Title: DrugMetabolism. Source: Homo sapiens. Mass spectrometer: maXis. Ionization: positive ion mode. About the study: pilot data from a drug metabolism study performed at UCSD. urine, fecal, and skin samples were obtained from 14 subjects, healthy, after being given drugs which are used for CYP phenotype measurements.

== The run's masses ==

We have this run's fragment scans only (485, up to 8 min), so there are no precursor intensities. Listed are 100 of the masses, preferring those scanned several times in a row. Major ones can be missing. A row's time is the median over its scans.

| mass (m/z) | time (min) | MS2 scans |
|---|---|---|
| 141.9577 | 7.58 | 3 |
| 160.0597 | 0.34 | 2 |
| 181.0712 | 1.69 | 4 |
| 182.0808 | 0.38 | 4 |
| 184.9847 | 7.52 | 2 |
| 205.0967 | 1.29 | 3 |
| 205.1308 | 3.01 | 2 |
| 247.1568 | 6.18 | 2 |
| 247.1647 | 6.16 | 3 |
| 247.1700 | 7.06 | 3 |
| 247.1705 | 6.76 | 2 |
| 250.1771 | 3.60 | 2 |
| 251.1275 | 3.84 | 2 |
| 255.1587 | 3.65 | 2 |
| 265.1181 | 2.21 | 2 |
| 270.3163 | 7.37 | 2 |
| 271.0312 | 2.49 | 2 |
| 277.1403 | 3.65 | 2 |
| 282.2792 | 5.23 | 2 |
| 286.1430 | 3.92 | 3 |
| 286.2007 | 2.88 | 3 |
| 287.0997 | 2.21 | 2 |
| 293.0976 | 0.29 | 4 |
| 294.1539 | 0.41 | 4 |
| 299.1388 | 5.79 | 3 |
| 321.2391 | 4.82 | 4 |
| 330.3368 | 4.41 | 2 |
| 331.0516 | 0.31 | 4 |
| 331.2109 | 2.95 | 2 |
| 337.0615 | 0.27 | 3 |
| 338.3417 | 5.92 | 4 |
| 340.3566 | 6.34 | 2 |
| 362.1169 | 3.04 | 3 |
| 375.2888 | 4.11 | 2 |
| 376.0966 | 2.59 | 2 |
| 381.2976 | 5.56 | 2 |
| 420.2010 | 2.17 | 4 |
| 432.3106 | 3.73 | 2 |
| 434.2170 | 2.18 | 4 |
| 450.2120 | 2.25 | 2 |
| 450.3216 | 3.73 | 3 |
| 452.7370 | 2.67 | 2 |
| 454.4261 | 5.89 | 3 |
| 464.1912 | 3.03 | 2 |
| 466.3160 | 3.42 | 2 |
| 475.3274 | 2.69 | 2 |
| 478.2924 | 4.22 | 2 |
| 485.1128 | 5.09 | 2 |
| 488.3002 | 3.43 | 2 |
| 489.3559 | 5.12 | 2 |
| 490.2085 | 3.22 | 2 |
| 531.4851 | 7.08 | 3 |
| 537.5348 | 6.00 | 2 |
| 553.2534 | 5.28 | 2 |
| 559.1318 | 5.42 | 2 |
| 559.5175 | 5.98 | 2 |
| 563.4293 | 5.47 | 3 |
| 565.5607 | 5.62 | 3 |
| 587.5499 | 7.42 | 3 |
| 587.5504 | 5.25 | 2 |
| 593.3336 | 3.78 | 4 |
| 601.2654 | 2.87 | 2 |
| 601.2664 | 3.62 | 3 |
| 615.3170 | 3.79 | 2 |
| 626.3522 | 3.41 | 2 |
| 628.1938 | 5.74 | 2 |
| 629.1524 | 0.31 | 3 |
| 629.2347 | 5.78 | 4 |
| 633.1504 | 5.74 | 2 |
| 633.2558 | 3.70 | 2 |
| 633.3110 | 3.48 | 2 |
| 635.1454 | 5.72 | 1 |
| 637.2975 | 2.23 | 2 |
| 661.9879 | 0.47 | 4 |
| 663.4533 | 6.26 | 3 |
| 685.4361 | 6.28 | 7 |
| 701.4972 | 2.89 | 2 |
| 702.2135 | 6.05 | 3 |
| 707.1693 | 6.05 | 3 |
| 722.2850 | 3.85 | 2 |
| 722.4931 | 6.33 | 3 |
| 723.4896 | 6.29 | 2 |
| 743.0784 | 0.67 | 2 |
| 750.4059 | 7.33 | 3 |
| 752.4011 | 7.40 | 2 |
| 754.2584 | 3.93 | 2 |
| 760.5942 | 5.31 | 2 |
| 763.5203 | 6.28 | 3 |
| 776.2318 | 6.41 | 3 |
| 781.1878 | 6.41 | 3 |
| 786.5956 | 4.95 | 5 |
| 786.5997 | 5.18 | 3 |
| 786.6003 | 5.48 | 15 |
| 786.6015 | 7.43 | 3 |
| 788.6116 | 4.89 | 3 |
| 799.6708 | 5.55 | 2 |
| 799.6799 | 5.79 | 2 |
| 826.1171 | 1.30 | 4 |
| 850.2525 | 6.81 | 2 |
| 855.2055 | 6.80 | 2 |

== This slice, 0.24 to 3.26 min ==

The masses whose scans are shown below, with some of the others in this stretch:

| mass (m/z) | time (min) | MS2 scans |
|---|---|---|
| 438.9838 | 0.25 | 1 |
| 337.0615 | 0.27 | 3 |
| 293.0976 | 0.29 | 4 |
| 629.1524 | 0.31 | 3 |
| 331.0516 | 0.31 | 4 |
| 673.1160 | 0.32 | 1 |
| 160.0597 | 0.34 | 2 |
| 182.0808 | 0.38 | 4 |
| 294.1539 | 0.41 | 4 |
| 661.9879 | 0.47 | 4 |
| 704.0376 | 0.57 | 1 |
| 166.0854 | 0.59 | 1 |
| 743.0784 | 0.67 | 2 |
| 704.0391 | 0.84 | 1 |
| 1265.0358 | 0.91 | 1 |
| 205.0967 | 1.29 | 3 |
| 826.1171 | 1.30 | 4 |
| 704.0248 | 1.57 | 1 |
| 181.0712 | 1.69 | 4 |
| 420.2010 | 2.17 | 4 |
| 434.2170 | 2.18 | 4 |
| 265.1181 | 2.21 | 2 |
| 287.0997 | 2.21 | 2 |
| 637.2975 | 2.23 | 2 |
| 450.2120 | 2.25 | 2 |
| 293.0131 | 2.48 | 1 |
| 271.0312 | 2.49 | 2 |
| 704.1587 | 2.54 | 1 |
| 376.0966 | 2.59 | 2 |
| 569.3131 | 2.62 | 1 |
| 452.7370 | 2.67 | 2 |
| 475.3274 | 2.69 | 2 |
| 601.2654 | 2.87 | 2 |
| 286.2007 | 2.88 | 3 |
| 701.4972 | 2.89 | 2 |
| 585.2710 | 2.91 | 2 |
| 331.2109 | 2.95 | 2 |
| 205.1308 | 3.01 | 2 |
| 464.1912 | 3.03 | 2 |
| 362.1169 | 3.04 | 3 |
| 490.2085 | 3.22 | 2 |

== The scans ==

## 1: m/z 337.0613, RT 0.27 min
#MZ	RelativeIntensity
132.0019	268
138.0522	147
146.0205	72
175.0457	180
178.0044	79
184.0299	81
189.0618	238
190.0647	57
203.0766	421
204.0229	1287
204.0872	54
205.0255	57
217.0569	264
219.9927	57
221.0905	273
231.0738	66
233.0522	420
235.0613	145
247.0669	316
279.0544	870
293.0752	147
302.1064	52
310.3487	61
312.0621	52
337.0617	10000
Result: Ion formula probably C10H9N8O6+. A better scan would help confirm this.
Assigned peaks: 231.0738: C8H7N8O+; 247.0669: C8H7N8O2+; 279.0544: C8H7N8O4+; 293.0752: C9H9N8O4+; 337.0617: C10H9N8O6+ precursor

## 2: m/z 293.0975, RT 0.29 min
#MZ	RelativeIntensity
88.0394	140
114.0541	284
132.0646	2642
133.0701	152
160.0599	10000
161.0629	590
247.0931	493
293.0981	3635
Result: Level 2: EDTA | C10H16N2O8 | [M+H]+ | O=C(O)CN(CCN(CC(=O)O)CC(=O)O)CC(=O)O. Compound class: Carboxylic acids and derivatives.
Assigned peaks: 88.0394: C3H6NO2+; 114.0541: C5H8NO2+; 132.0646: C5H10NO3+; 160.0599: C6H10NO4+ (piece *CCN(CC(=O)O)CC(=O)O); 247.0931: C9H15N2O6+; 293.0981: C10H17N2O8+ precursor

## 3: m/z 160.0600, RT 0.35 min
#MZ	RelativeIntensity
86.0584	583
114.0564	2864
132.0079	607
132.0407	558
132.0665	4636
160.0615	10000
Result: Ion formula C6H10NO4+; adduct and structure open. Class: Carboxylic acids and derivatives. Possibly formed in the source.
Assigned peaks: 86.0584: C4H8NO+; 132.0665: C5H10NO3+; 160.0615: C6H10NO4+ precursor

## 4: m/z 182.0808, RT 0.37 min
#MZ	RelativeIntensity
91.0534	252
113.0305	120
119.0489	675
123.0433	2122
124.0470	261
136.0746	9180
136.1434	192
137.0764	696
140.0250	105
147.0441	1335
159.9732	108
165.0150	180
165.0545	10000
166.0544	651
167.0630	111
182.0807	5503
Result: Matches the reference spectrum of Tyrosine. Formula C9H11NO3, ion [M+H]+, structure NC(Cc1ccc(O)cc1)C(=O)O. Belongs to Carboxylic acids and derivatives.
Assigned peaks: 91.0534: C7H7+; 119.0489: C8H7O+; 123.0433: C7H7O2+; 136.0746: C8H10NO+; 147.0441: C9H7O2+; 165.0545: C9H9O3+; 182.0807: C9H12NO3+ precursor

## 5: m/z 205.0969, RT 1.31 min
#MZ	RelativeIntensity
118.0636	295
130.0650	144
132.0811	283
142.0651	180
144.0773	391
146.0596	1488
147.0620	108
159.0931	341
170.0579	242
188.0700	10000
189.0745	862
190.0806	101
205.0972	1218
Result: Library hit: Tryptophan; C11H12N2O2; [M+H]+; NC(Cc1c[nH]c2ccccc12)C(=O)O. The isomer O=C(O)CNCc1c[nH]c2ccccc12 fits about as well. Belongs to Organoheterocyclic compounds > Indoles and derivatives.
Assigned peaks: 118.0636: C8H8N+; 132.0811: C9H10N+; 146.0596: C9H8NO+; 170.0579: C11H8NO+; 188.0700: C11H10NO2+; 205.0972: C11H13N2O2+ precursor

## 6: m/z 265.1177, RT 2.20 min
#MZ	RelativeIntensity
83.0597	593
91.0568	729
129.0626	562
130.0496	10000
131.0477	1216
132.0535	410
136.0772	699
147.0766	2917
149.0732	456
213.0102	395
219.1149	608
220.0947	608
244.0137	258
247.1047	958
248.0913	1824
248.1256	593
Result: Tentative: Phenylacetylglutamine (C13H16N2O4, [M+H]+), NC(=O)CCC(NC(=O)Cc1ccccc1)C(=O)O, or a close isomer. Class: Organic acids and derivatives > Carboxylic acids and derivatives.
Assigned peaks: 130.0496: C5H8NO3+; 147.0766: C5H11N2O3+; 247.1047: C13H15N2O3+; 248.0913: C13H14NO4+

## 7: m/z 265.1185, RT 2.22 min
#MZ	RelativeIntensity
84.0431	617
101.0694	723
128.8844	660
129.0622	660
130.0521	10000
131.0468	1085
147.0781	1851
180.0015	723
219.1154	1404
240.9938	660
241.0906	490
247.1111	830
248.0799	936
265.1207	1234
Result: Likely Phenylacetylglutamine, NC(=O)CCC(NC(=O)Cc1ccccc1)C(=O)O or a close isomer (C13H16N2O4, [M+H]+). Class: Carboxylic acids and derivatives.
Assigned peaks: 84.0431: C4H6NO+; 101.0694: C4H9N2O+; 147.0781: C10H11O+
Possible structures for C13H16N2O4 [M+H]+ (probability): Phenylacetylglutamine, NC(=O)CCC(NC(=O)Cc1ccccc1)C(=O)O 33%; not listed 67%

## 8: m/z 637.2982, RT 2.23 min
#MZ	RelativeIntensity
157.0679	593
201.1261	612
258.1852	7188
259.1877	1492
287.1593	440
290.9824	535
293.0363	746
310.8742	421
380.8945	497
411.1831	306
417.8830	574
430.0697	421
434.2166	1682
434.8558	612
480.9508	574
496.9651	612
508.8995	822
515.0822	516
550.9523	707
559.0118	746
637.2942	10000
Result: Likely formula C31H44N2O12 ([M+H]+, ion C31H45N2O12+). Class: Morphinans. A better scan would help confirm this.
Assigned peaks: 201.1261: C14H17O+; 258.1852: C17H24NO+; 287.1593: C13H23N2O5+; 411.1831: C17H31O11+; 434.2166: C23H32NO7+; 637.2942: C31H45N2O12+ precursor

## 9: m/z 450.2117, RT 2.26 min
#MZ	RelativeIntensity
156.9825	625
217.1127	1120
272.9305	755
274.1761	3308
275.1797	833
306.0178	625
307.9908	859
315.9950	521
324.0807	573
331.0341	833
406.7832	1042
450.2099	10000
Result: Ion formula probably C23H32NO8+. A better scan would help confirm this.

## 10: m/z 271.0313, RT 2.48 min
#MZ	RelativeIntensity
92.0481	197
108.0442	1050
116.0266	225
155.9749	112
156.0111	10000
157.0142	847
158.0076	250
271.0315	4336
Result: sulfamethizole, C9H10N4O2S2, [M+H]+, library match (level 2). SMILES Cc1nnc(NS(=O)(=O)c2ccc(N)cc2)s1. Class: Benzene and substituted derivatives.
Assigned peaks: 92.0481: C6H6N+ (piece *c1ccc(N)cc1); 108.0442: C6H6NO+; 116.0266: C3H6N3S+; 156.0111: C6H6NO2S+ (piece *S(=O)(=O)c1ccc(N)cc1); 158.0076: C6H8NS2+; 271.0315: C9H11N4O2S2+ precursor

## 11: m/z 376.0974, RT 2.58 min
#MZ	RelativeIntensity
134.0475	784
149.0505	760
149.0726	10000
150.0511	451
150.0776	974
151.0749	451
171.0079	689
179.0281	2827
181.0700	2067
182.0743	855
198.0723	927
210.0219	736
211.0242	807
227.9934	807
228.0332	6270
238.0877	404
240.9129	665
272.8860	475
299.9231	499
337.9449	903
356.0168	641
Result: [M+H]+ of C17H17N3O5S; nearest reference COc1ccc2[nH]c(S(=O)Cc3ncc(C(=O)O)c(OC)c3C)nc2c1, or a close isomer.
Assigned peaks: 150.0511: C3H8N3O4+; 179.0281: C8H7N2OS+; 210.0219: C9H8NO3S+; 228.0332: C9H10NO4S+

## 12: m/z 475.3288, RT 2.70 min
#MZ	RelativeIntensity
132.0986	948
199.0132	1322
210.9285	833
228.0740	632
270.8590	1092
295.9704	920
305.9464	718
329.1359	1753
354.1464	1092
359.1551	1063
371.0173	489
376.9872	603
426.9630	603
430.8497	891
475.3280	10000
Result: Ion formula probably C24H44N4NaO4+. This ion alone may not settle the call.

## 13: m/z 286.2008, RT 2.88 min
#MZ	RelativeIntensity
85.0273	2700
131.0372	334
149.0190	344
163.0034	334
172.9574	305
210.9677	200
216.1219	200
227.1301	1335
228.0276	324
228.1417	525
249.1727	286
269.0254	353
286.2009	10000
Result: Ion formula C15H28NO4+; adduct and structure open. A better scan would help confirm this.

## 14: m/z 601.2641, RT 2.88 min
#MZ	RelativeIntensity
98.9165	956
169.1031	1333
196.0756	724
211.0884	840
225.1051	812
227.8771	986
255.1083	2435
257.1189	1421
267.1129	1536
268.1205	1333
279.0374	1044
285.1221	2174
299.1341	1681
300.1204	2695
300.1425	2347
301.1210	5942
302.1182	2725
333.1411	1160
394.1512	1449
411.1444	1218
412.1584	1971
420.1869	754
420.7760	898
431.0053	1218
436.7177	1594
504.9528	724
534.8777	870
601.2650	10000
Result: Ion formula probably C33H37N4O7+. A better scan would help confirm this.
Assigned peaks: 196.0756: C13H10NO+; 225.1051: C7H17N2O6+; 255.1083: C10H15N4O4+; 285.1221: C16H17N2O3+; 299.1341: C12H19N4O5+; 300.1425: C14H22NO6+; 301.1210: C21H17O2+; 302.1182: C20H16NO2+; 394.1512: C25H20N3O2+; 601.2650: C33H37N4O7+ precursor

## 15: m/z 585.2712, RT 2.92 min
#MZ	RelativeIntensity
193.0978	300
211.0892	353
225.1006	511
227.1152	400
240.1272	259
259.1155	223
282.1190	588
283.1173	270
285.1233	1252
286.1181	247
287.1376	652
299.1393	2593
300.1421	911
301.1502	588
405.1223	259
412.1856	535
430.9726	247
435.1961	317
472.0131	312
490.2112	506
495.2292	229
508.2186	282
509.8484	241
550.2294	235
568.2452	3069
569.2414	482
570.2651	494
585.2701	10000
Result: Ion formula probably C33H37N4O6+. Class: Tetrapyrroles and derivatives.
Assigned peaks: 193.0978: C10H13N2O2+; 225.1006: C14H13N2O+; 286.1181: C15H16N3O3+; 287.1376: C16H19N2O3+; 490.2112: C31H28N3O3+; 495.2292: C31H31N2O4+; 508.2186: C31H30N3O4+; 550.2294: C33H32N3O5+; 568.2452: C33H34N3O6+; 569.2414: C32H33N4O6+; 585.2701: C33H37N4O6+ precursor
Possible structures for C33H36N4O6 [M+H]+ (probability): C=CC1=C(C)C(=O)NC1=Cc1[nH]c(Cc2[nH]c(C=C3NC(=O)C(C)=C3C=C)c(C)c2CCC(=O)O)c(CCC(=O)O)c1C 9%; C=Cc1c(O)[nH]c(=Cc2[nH]c(Cc3[nH]c(C=c4[nH]c(O)c(C=C)c4=C)c(C)c3CCC(=O)O)c(CCC(=O)O)c2C)c1=C 5%; C=C=c1c(C)c(O)[nH]c1=Cc1[nH]c(Cc2[nH]c(C=c3[nH]c(O)c(C)c3=C=C)c(C)c2CCC(=O)O)c(CCC(=O)O)c1C 3%; not listed 83%

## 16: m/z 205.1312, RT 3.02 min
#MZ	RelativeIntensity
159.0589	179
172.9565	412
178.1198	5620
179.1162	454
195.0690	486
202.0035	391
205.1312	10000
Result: Ion formula C10H18N2NaO+; adduct and structure open. A better scan would help confirm this.
Assigned peaks: 178.1198: C9H17NNaO+; 205.1312: C10H18N2NaO+ precursor

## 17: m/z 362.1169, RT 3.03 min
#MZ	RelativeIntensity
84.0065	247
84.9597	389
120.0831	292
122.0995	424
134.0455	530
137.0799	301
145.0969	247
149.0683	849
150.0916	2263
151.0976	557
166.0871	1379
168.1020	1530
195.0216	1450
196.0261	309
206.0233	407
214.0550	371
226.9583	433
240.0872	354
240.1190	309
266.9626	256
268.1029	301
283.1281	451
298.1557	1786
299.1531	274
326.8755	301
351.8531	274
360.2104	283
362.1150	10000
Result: Likely Omeprazole sulfone, COc1ccc2nc(S(=O)(=O)Cc3ncc(C)c(OC)c3C)[nH]c2c1 (C17H19N3O4S, [M+H]+). Class: Benzimidazoles.
Assigned peaks: 84.0065: C3H2NO2+; 120.0831: C5H14NS+; 134.0455: C4H8NO4+; 137.0799: C5H13O4+; 145.0969: C6H13N2O2+; 150.0916: C9H12NO+ (piece *Cc1ncc(C)c(OC)c1C); 168.1020: C9H14NO2+; 206.0233: C5H8N3O4S+; 298.1557: C17H20N3O2+; 362.1150: C17H20N3O4S+ precursor
Possible structures for C17H19N3O4S [M+H]+ (probability): Omeprazole sulfone, COc1ccc2nc(S(=O)(=O)Cc3ncc(C)c(OC)c3C)[nH]c2c1 90%; not listed 10%

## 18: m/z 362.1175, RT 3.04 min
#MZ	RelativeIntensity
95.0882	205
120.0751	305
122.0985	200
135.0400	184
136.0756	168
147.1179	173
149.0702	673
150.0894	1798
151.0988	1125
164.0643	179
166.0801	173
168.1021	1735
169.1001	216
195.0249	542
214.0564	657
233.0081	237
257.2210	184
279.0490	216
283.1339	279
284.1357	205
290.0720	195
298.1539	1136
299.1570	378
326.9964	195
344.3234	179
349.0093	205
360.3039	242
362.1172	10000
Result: [M+H]+ of C17H19N3O4S: Omeprazole sulfone, COc1ccc2nc(S(=O)(=O)Cc3ncc(C)c(OC)c3C)[nH]c2c1. Class: Benzimidazoles.
Assigned peaks: 120.0751: C3H10N3O2+; 135.0400: C3H7N2O4+; 136.0756: C8H10NO+ (piece *c1ncc(C)c(OC)c1C); 149.0702: C8H9N2O+ (piece *c1nc2ccc(OC)cc2[nH]1); 150.0894: C9H12NO+ (piece *Cc1ncc(C)c(OC)c1C); 168.1021: C9H14NO2+; 169.1001: C13H13+; 195.0249: C13H7S+; 284.1357: C16H18N3O2+; 290.0720: C17H12N3S+; 298.1539: C17H20N3O2+; 362.1172: C17H20N3O4S+ precursor
Possible structures for C17H19N3O4S [M+H]+ (probability): Omeprazole sulfone, COc1ccc2nc(S(=O)(=O)Cc3ncc(C)c(OC)c3C)[nH]c2c1 91%; not listed 9%

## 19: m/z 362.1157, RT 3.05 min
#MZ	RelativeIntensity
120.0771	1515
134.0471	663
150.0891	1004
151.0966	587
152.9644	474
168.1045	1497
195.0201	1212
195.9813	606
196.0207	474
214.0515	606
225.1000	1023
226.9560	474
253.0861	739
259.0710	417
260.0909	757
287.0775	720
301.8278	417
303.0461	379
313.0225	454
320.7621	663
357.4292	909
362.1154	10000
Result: Tentatively Omeprazole sulfone, COc1ccc2nc(S(=O)(=O)Cc3ncc(C)c(OC)c3C)[nH]c2c1 or a related isomer (C17H19N3O4S, [M+H]+).
Assigned peaks: 120.0771: C3H10N3O2+; 150.0891: C9H12NO+; 214.0515: C9H12NO3S+; 225.1000: C14H13N2O+; 260.0909: C14H14NO4+; 362.1154: C17H20N3O4S+ precursor
Possible structures for C17H19N3O4S [M+H]+ (probability): Omeprazole sulfone, COc1ccc2nc(S(=O)(=O)Cc3ncc(C)c(OC)c3C)[nH]c2c1 41%; 5-hydroxyomeprazole, COc1ccc2nc([S+]([O-])Cc3ncc(CO)c(OC)c3C)[nH]c2c1 5%; not listed 54%

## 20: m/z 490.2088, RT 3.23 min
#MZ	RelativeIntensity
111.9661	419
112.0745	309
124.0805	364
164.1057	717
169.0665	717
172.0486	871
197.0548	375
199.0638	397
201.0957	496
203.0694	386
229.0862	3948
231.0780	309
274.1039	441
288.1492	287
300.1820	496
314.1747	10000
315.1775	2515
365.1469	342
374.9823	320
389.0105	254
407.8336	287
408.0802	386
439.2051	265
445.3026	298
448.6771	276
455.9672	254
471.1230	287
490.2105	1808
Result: Likely formula C25H31NO9 ([M+H]+, ion C25H32NO9+). Class: Organooxygen compounds.
Assigned peaks: 164.1057: C10H14NO+; 229.0862: C14H13O3+; 300.1820: C15H26NO5+; 314.1747: C19H24NO3+; 490.2105: C25H32NO9+ precursor
Possible structures for C25H31NO9 [M+H]+ (probability): COc1cc(C=CC=CC=CC(=O)N2CCCCC2)ccc1OC1OC(C(=O)O)C(O)C(O)C1O (in silico) 12%; not listed 88%

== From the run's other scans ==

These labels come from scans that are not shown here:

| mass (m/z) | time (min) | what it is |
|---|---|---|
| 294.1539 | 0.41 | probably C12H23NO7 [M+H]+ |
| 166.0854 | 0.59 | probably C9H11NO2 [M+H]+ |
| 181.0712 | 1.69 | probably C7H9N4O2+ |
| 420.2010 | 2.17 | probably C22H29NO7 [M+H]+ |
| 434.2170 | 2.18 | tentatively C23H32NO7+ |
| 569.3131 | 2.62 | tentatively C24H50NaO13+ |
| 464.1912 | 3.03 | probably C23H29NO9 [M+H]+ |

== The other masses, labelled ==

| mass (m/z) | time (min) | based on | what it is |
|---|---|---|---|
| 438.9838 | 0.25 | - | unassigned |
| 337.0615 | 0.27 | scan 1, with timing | tentatively C10H9N8O6+, though it may just be [M+2Na-H]+ of the molecule that gives 293.0976 (putatively EDTA), usually a lab contaminant |
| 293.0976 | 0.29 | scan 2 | putatively EDTA, C10H16N2O8 [M+H]+, usually a lab contaminant |
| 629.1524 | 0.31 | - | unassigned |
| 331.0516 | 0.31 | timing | probably [M+K]+ of the molecule that gives 293.0976 (putatively EDTA), usually a lab contaminant |
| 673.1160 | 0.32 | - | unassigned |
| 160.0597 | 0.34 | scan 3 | C6H10NO4+ |
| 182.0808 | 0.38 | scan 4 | putatively Tyrosine, C9H11NO3 [M+H]+ |
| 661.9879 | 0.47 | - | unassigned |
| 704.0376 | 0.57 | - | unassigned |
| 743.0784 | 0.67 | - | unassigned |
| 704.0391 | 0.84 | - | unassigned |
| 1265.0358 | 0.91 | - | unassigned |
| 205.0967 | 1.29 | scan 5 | putatively Tryptophan or an isomer, C11H12N2O2 [M+H]+ |
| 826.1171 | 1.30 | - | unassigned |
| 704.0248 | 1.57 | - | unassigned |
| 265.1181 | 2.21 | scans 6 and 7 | likely Phenylacetylglutamine or an isomer, C13H16N2O4 [M+H]+ |
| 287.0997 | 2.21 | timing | probably [M+Na]+ of the molecule that gives 265.1181 (likely Phenylacetylglutamine or an isomer) |
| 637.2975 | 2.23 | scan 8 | probably C31H44N2O12 [M+H]+ |
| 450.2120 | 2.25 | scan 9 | tentatively C23H32NO8+ |
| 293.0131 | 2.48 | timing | probably [M+Na]+ of the molecule that gives 271.0312 (putatively sulfamethizole), often an added standard |
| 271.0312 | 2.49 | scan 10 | putatively sulfamethizole, C9H10N4O2S2 [M+H]+, often an added standard |
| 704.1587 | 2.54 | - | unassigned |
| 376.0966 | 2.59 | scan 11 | tentatively COc1ccc2[nH]c(S(=O)Cc3ncc(C(=O)O)c(OC)c3C)nc2c1 or an isomer, C17H17N3O5S [M+H]+ |
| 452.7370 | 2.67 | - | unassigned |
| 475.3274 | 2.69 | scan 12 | tentatively C24H44N4NaO4+ |
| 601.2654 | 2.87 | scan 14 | tentatively C33H37N4O7+ |
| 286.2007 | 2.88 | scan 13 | probably C15H28NO4+ |
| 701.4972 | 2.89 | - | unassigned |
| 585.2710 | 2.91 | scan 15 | tentatively C33H37N4O6+ |
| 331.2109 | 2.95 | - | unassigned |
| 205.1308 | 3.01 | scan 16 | probably C10H18N2NaO+ |
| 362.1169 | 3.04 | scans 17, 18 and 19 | likely Omeprazole sulfone, C17H19N3O4S [M+H]+ |
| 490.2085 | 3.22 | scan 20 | probably C25H31NO9 [M+H]+ |

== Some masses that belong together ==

- At 0.29 min, 2 masses probably come from one molecule, putatively EDTA (C10H16N2O8), usually a lab contaminant: 293.0976 [M+H]+ and 331.0516 [M+K]+.
- At 2.21 min, 2 masses probably come from one molecule, likely Phenylacetylglutamine or an isomer (C13H16N2O4): 265.1181 [M+H]+ and 287.0997 [M+Na]+.
- At 2.49 min, 2 masses probably come from one molecule, putatively sulfamethizole (C9H10N4O2S2), often an added standard: 271.0312 [M+H]+ and 293.0131 [M+Na]+.